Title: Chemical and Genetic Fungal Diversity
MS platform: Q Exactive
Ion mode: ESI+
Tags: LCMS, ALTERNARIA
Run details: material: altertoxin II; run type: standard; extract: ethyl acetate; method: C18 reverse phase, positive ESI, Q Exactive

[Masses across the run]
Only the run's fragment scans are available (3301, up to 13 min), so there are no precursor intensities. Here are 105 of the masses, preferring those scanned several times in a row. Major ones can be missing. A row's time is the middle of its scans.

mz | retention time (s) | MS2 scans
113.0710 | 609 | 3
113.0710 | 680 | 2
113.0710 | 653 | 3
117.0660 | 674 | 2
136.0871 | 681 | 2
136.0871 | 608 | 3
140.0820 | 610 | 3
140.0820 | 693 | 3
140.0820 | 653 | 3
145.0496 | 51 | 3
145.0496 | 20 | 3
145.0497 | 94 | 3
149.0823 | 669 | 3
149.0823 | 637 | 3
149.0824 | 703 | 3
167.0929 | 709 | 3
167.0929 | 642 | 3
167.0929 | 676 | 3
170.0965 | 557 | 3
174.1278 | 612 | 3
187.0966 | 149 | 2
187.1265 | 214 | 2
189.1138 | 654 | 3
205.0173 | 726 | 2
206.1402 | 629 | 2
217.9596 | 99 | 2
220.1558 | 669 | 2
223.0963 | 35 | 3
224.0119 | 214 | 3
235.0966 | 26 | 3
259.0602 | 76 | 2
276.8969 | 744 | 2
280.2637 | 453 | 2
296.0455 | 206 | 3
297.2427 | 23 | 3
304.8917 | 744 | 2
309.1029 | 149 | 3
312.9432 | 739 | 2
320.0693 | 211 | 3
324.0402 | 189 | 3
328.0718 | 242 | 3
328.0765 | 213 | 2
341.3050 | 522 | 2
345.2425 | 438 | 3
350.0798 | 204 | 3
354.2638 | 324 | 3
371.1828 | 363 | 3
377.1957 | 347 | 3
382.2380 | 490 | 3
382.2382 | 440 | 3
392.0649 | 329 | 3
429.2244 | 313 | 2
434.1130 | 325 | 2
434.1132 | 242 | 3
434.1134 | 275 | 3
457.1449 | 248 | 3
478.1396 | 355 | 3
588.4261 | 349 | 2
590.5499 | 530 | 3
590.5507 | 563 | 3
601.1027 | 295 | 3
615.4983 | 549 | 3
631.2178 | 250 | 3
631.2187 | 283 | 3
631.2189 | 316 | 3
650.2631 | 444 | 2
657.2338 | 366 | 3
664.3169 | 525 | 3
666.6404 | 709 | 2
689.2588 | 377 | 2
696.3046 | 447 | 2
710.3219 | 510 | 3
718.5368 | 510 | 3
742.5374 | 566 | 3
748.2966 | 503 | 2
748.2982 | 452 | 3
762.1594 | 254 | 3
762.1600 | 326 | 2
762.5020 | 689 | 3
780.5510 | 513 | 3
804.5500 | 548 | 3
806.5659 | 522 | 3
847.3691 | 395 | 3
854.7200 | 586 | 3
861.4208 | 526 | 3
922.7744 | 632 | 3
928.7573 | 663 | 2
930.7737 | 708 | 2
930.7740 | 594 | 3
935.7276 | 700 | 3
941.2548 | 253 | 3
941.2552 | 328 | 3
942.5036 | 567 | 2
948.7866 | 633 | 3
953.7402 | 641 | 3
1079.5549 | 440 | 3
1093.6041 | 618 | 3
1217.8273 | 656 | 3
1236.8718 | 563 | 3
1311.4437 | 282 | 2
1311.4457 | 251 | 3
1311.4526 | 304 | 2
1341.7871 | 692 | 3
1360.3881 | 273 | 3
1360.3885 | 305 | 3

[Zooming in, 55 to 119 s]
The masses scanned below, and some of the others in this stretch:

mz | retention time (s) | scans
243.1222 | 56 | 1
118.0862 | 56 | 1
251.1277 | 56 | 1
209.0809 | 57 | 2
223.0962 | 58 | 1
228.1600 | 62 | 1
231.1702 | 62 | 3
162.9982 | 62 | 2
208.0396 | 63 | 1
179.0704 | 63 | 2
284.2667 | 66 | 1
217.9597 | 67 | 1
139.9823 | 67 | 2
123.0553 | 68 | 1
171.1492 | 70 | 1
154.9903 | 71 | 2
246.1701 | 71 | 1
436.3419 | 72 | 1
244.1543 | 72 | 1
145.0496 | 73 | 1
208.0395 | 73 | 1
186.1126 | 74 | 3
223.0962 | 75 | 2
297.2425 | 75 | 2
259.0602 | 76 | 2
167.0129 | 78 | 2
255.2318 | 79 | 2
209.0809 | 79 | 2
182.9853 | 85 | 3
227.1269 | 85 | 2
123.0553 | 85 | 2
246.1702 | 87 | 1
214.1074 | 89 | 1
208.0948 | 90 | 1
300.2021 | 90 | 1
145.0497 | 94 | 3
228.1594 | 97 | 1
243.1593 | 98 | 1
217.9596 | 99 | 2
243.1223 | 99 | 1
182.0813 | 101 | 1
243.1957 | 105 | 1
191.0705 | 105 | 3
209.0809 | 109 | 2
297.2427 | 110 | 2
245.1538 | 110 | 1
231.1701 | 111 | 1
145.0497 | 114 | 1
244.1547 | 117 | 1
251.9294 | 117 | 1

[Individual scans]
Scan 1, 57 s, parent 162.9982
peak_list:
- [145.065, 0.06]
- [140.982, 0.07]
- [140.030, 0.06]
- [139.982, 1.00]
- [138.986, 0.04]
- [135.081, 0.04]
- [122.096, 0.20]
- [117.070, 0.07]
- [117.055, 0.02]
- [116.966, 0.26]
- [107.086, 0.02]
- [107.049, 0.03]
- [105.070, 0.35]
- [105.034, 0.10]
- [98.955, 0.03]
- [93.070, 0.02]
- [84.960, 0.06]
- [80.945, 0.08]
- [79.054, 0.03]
No formula scored well. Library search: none.

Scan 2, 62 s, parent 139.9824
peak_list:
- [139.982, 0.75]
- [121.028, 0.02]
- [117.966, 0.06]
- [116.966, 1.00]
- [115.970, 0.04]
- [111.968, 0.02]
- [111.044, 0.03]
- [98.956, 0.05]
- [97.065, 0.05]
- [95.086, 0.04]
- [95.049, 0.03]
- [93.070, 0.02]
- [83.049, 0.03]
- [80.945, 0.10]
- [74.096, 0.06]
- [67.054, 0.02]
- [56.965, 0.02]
No formula scored well. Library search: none.

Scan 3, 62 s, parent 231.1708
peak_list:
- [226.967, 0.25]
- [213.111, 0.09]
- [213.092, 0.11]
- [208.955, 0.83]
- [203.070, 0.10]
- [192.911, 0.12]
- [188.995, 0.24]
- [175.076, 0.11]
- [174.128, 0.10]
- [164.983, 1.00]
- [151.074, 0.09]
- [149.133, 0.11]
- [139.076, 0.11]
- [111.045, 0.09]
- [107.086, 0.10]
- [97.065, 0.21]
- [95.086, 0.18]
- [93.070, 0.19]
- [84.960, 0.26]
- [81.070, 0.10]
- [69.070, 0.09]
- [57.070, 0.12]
Ion formula C11H23N2O3+; adduct and structure open. A better scan would help confirm this.

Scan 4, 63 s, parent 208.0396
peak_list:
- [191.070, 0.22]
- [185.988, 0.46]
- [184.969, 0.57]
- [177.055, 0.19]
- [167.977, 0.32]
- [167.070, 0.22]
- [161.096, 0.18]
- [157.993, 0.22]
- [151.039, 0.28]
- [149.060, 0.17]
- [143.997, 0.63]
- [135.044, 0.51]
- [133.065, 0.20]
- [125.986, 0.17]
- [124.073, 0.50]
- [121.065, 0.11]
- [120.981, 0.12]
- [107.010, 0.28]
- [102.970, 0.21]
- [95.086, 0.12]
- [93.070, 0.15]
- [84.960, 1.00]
No formula scored well. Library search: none.

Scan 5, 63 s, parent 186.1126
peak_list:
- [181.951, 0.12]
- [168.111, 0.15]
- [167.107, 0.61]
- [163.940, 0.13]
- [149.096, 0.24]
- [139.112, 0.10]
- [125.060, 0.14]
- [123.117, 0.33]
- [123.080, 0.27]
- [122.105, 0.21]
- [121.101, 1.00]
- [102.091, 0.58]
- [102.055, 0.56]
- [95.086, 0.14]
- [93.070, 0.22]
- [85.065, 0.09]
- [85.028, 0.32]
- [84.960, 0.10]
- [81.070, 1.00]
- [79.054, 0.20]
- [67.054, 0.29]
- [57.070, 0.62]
Likely formula C9H15NO3 ([M+H]+, ion C9H16NO3+). A better scan would help confirm this. (p = 0.77).
Ranked candidates for C9H15NO3 [M+H]+: 6% CC(=O)CC(=O)NC(=O)CC(C)C (in silico) | 5% 2-methyl-N-(3-oxobutanoyl)butanamide, CCC(C)C(=O)NC(=O)CC(C)=O | 4% N-(3-oxobutanoyl)pentanamide, CCCCC(=O)NC(=O)CC(C)=O | 85% other
Annotated peaks: 125.060 C7H9O2+ loss of C2H7NO | 123.080 C8H11O+ loss of CH5NO2 | 102.091 C5H12NO+ loss of C4H4O2 | 102.055 C4H8NO2+ loss of C5H8O | 95.086 C7H11+ loss of C2H5NO3 | 93.070 C7H9+ loss of C2H7NO3 | 85.065 C5H9O+ | 85.028 C4H5O2+ | 81.070 C6H9+ | 79.054 C6H7+ | 67.054 C5H7+ | 57.070 C4H9+

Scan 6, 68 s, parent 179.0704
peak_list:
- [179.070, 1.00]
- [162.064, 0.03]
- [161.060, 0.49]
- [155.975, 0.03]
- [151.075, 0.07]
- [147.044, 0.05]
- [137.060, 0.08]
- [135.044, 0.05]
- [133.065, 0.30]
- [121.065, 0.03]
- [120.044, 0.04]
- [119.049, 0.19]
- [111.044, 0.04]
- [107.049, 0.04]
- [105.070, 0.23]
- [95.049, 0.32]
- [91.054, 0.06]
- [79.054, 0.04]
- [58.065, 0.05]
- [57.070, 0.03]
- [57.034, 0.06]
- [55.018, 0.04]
Likely formula C10H10O3 ([M+H]+, ion C10H11O3+). (p = 0.86).
Annotated peaks: 179.070 precursor | 161.060 C10H9O2+ loss of H2O | 151.075 C9H11O2+ loss of CO | 147.044 C9H7O2+ loss of CH4O | 137.060 C8H9O2+ loss of C2H2O | 135.044 C8H7O2+ loss of C2H4O | 133.065 C9H9O+ loss of CH2O2 | 121.065 C8H9O+ loss of C2H2O2 | 119.049 C8H7O+ loss of C2H4O2 | 111.044 C6H7O2+ loss of C4H4O | 107.049 C7H7O+ loss of C3H4O2 | 105.070 C8H9+ loss of C2H2O3 | 95.049 C6H7O+ loss of C4H4O2 | 91.054 C7H7+ loss of C3H4O3 | 79.054 C6H7+ | 57.034 C3H5O+ | 55.018 C3H3O+

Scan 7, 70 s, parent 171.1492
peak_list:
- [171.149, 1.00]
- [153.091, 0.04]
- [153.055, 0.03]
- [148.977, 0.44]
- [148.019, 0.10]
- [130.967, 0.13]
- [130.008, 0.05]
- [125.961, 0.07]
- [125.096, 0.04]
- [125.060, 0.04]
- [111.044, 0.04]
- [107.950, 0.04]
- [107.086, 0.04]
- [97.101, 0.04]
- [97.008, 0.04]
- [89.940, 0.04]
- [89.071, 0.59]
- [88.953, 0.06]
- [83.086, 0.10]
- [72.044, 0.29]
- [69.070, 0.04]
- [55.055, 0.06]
[M+H]+ of C9H18N2O; best candidate, uncertain: 3-Cyclohexyl-1,1-dimethylurea, CN(C)C(=O)NC1CCCCC1. (p = 0.57).
Ranked candidates for C9H18N2O [M+H]+: 57% 3-Cyclohexyl-1,1-dimethylurea, CN(C)C(=O)NC1CCCCC1 | 43% other
Annotated peaks: 171.149 precursor | 125.096 C8H13O+ loss of CH6N2 | 107.086 C8H11+ | 97.101 C7H13+ loss of C2H6N2O | 89.071 C3H9N2O+ loss of C6H10 | 83.086 C6H11+ loss of C3H8N2O | 72.044 C3H6NO+ loss of C6H13N | 69.070 C5H9+ | 55.055 C4H7+

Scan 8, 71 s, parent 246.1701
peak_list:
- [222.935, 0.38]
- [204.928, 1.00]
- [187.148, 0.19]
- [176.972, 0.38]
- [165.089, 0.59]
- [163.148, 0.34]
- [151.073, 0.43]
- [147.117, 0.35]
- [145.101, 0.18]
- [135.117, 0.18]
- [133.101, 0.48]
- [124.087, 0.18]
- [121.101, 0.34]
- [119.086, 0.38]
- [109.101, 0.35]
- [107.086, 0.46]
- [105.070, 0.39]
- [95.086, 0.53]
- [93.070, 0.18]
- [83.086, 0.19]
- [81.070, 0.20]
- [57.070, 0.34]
Ion formula probably C12H24NO4+. (p = 0.70).
Annotated peaks: 147.117 C11H15+ | 145.101 C11H13+ | 135.117 C10H15+ | 133.101 C10H13+ | 121.101 C9H13+ | 119.086 C9H11+ | 109.101 C8H13+ | 107.086 C8H11+ | 105.070 C8H9+ | 95.086 C7H11+ | 93.070 C7H9+ | 83.086 C6H11+ | 81.070 C6H9+ | 57.070 C4H9+

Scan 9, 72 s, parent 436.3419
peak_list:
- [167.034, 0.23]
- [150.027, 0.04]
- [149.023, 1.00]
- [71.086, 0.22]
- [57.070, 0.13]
Likely formula C26H42O4 ([M+NH4]+, ion C26H46NO4+). (p = 0.93).
Ranked candidates for C26H42O4 [M+NH4]+: 11% Dinonyl phthalate, CCCCCCCCCOC(=O)c1ccccc1C(=O)OCCCCCCCCC | 5% Octyl decyl phthalate, CCCCCCCCCCOC(=O)c1ccccc1C(=O)OCCCCCCCC | 4% 1-O-heptyl 2-O-undecyl benzene-1,2-dicarboxylate, CCCCCCCCCCCOC(=O)c1ccccc1C(=O)OCCCCCCC | 3% bis(2-ethylheptyl) benzene-1,2-dicarboxylate, CCCCCC(CC)COC(=O)c1ccccc1C(=O)OCC(CC)CCCCC | 77% other
Annotated peaks: 167.034 C8H7O4+ | 149.023 C8H5O3+ | 71.086 C5H11+ | 57.070 C4H9+

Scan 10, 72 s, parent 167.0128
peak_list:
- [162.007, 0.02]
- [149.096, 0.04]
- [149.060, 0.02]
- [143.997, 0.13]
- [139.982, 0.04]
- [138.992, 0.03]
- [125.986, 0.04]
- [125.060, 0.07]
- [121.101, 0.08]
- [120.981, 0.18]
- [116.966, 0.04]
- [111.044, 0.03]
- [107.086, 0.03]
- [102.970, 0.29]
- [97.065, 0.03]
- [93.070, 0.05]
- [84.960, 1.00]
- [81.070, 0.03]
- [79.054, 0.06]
Reads as inorganic or metal-containing ion. (p = 0.80)

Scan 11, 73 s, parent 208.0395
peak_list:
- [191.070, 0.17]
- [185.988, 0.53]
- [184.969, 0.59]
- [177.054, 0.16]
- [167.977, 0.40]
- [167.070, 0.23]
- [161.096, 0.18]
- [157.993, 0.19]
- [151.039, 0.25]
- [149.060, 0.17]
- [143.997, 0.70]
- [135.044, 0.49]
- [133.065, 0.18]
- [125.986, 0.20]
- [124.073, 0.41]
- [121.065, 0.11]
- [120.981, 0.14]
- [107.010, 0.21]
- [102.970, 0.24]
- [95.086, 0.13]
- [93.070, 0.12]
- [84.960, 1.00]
Reads as inorganic or metal-containing ion. A better scan would help confirm this. (p = 0.78)

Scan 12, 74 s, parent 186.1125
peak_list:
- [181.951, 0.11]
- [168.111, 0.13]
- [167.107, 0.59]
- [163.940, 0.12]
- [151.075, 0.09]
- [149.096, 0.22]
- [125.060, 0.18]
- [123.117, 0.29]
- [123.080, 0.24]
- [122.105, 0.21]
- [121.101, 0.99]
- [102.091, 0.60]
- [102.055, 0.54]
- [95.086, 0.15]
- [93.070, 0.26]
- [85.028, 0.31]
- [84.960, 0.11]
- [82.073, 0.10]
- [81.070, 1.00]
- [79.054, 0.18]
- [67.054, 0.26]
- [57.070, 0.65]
Likely formula C9H15NO3 ([M+H]+, ion C9H16NO3+). (p = 0.80).
Ranked candidates for C9H15NO3 [M+H]+: 7% CC(=O)CC(=O)NC(=O)CC(C)C (in silico) | 6% 2-methyl-N-(3-oxobutanoyl)butanamide, CCC(C)C(=O)NC(=O)CC(C)=O | 4% N-(3-oxobutanoyl)pentanamide, CCCCC(=O)NC(=O)CC(C)=O | 83% other
Annotated peaks: 151.075 C9H11O2+ loss of H2O + NH3 | 125.060 C7H9O2+ loss of C2H7NO | 123.080 C8H11O+ loss of CH5NO2 | 102.091 C5H12NO+ loss of C4H4O2 | 102.055 C4H8NO2+ loss of C5H8O | 95.086 C7H11+ loss of C2H5NO3 | 93.070 C7H9+ loss of C2H7NO3 | 85.028 C4H5O2+ | 81.070 C6H9+ | 79.054 C6H7+ | 67.054 C5H7+ | 57.070 C4H9+

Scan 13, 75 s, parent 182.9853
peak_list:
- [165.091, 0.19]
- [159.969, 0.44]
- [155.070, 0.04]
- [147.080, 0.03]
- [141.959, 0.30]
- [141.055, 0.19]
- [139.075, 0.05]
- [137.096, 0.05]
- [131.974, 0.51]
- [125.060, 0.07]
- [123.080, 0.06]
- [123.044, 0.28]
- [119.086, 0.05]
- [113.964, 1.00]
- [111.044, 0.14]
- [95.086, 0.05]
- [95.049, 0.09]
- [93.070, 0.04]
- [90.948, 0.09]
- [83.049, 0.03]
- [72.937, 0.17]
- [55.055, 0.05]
Reads as iron adduct ion (FeC5H7N2O2+). A better scan would help confirm this. (p = 0.92)

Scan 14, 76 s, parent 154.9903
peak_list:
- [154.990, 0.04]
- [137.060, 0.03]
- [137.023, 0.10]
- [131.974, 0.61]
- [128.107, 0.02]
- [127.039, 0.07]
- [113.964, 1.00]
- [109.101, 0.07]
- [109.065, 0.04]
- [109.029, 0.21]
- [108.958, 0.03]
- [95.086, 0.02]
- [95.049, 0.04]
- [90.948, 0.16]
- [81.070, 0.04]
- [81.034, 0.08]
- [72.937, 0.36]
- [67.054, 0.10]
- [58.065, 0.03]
Reads as iron adduct ion (FeC4H7N2O+). (p = 0.93)

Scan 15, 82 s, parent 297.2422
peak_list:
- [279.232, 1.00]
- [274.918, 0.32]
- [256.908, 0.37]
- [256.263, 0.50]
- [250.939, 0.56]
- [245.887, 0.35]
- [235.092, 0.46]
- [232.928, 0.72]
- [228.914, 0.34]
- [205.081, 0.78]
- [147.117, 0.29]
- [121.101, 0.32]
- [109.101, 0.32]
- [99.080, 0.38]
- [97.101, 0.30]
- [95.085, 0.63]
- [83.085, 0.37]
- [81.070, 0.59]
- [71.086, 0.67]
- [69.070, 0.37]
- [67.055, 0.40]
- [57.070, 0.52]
Ion formula C18H33O3+; adduct and structure open. (p = 1.00).
Annotated peaks: 279.232 C18H31O2+ loss of H2O | 147.117 C11H15+ | 121.101 C9H13+ | 109.101 C8H13+ | 99.080 C6H11O+ | 97.101 C7H13+ | 95.085 C7H11+ | 83.085 C6H11+ | 81.070 C6H9+ | 71.086 C5H11+ | 69.070 C5H9+ | 67.055 C5H7+ | 57.070 C4H9+

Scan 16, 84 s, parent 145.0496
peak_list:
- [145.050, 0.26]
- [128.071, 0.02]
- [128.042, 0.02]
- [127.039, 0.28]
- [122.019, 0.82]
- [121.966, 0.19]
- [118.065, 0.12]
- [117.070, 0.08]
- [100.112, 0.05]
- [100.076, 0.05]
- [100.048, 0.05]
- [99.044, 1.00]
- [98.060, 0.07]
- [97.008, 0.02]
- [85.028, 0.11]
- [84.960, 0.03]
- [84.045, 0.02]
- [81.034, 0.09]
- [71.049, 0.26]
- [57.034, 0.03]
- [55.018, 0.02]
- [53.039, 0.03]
Ion formula C6H9O4+; adduct and structure open. (p = 0.99).
Annotated peaks: 145.050 precursor | 127.039 C6H7O3+ loss of H2O | 99.044 C5H7O2+ loss of CH2O2 | 85.028 C4H5O2+ loss of C2H4O2 | 81.034 C5H5O+ loss of CH2O2 + H2O | 71.049 C4H7O+ loss of C2H2O3

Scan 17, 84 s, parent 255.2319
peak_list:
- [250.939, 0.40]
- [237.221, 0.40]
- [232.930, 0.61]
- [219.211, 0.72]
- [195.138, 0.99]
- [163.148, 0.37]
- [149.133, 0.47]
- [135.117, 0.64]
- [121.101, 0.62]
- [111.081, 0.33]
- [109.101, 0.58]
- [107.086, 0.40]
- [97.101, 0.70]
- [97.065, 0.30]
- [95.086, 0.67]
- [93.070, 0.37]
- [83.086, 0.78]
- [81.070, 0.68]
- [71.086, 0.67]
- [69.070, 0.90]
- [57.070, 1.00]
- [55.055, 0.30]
Ion formula C16H31O2+; adduct and structure open. (p = 1.00).
Annotated peaks: 237.221 C16H29O+ loss of H2O | 219.211 C16H27+ loss of 2 H2O | 135.117 C10H15+ | 121.101 C9H13+ | 111.081 C7H11O+ | 109.101 C8H13+ | 107.086 C8H11+ | 97.101 C7H13+ | 97.065 C6H9O+ | 95.086 C7H11+ | 93.070 C7H9+ | 83.086 C6H11+ | 81.070 C6H9+ | 71.086 C5H11+ | 69.070 C5H9+ | 57.070 C4H9+ | 55.055 C4H7+

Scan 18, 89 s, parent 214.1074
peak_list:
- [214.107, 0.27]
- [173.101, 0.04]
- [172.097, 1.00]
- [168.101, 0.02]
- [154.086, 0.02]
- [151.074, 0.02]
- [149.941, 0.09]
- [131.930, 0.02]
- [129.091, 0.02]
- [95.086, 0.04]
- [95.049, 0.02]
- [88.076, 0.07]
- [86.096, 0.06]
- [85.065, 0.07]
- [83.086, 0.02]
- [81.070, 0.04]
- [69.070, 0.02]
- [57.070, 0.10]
Ion formula C10H16NO4+; adduct and structure open. (p = 1.00).
Annotated peaks: 214.107 precursor | 172.097 C8H14NO3+ loss of C2H2O | 95.086 C7H11+ | 88.076 C4H10NO+ | 86.096 C5H12N+ | 85.065 C5H9O+ | 57.070 C4H9+

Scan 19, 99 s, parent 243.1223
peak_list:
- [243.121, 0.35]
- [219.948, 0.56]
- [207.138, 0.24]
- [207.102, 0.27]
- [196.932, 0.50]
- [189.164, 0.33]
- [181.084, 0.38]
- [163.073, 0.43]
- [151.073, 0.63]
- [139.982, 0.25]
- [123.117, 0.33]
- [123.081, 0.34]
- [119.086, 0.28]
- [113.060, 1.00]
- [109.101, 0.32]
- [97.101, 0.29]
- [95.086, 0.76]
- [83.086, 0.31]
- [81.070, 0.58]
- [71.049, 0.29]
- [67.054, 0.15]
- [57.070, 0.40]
Ion formula C12H19O5+; adduct and structure open. This ion alone may not settle the call. (p = 0.97).
Annotated peaks: 243.121 precursor | 207.102 C12H15O3+ loss of 2 H2O | 123.117 C9H15+ | 123.081 C8H11O+ | 119.086 C9H11+ | 113.060 C6H9O2+ | 109.101 C8H13+ | 97.101 C7H13+ | 95.086 C7H11+ | 83.086 C6H11+ | 81.070 C6H9+ | 71.049 C4H7O+ | 67.054 C5H7+ | 57.070 C4H9+

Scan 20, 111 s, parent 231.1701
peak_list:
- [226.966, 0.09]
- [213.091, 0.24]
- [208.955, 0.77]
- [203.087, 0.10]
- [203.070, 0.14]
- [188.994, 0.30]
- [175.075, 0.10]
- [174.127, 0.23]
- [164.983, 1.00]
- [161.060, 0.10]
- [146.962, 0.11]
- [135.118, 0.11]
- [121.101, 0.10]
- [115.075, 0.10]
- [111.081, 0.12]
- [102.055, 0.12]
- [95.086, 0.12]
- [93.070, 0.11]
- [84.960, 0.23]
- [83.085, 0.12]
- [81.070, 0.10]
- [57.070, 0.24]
Ion formula probably C11H23N2O3+. A better scan would help confirm this.

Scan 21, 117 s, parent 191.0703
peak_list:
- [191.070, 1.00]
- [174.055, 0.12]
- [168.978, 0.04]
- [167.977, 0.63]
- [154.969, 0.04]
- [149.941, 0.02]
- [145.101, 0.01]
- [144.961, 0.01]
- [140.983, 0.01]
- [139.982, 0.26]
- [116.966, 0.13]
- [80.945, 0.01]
Ion formula probably C11H11O3+. A better scan would help confirm this. Much of the strong signal is not assigned to this ion.

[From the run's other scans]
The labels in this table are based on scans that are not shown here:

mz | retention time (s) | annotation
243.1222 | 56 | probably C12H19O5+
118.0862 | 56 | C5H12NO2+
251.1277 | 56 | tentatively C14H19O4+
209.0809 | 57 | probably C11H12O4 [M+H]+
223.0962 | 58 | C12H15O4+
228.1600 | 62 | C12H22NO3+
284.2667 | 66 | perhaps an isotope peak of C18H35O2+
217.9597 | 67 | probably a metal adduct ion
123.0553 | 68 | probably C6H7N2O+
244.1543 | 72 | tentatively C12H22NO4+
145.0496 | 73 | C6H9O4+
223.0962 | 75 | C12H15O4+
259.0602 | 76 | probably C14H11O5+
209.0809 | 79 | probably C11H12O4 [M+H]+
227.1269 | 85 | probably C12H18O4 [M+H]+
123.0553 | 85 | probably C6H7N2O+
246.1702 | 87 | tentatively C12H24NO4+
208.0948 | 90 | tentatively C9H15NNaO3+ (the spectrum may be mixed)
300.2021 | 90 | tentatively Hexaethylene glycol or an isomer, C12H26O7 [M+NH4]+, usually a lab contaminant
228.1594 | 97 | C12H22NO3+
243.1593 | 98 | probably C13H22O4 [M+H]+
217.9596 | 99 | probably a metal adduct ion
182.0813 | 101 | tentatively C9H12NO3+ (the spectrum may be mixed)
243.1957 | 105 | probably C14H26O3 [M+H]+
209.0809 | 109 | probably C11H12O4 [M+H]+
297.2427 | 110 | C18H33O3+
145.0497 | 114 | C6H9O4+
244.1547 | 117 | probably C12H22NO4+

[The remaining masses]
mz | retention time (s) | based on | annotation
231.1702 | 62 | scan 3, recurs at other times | probably C11H23N2O3+ (perhaps background, or a peak's tail)
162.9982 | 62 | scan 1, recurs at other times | unassigned (perhaps background, or a peak's tail)
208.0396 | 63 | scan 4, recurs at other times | unassigned (perhaps background, or a peak's tail)
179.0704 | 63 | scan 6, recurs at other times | probably C10H10O3 [M+H]+ (perhaps background, or a peak's tail)
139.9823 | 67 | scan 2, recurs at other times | unassigned (perhaps background, or a peak's tail)
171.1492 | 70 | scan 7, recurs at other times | tentatively 3-Cyclohexyl-1,1-dimethylurea, C9H18N2O [M+H]+ (perhaps background, or a peak's tail)
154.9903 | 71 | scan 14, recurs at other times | probably an iron adduct ion (perhaps background, or a peak's tail)
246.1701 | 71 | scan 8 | tentatively C12H24NO4+
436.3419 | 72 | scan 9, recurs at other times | probably C26H42O4 [M+NH4]+ (perhaps background, or a peak's tail)
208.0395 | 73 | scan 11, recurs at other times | probably an inorganic or metal-containing ion (perhaps background, or a peak's tail)
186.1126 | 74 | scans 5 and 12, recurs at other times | probably C9H15NO3 [M+H]+ (perhaps background, or a peak's tail)
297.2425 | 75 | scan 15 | C18H33O3+
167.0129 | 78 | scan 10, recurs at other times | probably an inorganic or metal-containing ion (perhaps background, or a peak's tail)
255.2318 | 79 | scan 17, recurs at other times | C16H31O2+ (perhaps background, or a peak's tail)
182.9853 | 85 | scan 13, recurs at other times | probably an iron adduct ion (perhaps background, or a peak's tail)
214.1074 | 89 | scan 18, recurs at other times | C10H16NO4+ (perhaps background, or a peak's tail)
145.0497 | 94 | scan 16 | C6H9O4+
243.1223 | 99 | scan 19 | probably C12H19O5+
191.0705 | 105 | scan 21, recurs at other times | tentatively C11H11O3+ (the spectrum may be mixed) (perhaps background, or a peak's tail)
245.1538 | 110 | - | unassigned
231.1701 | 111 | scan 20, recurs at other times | tentatively C11H23N2O3+ (perhaps background, or a peak's tail)
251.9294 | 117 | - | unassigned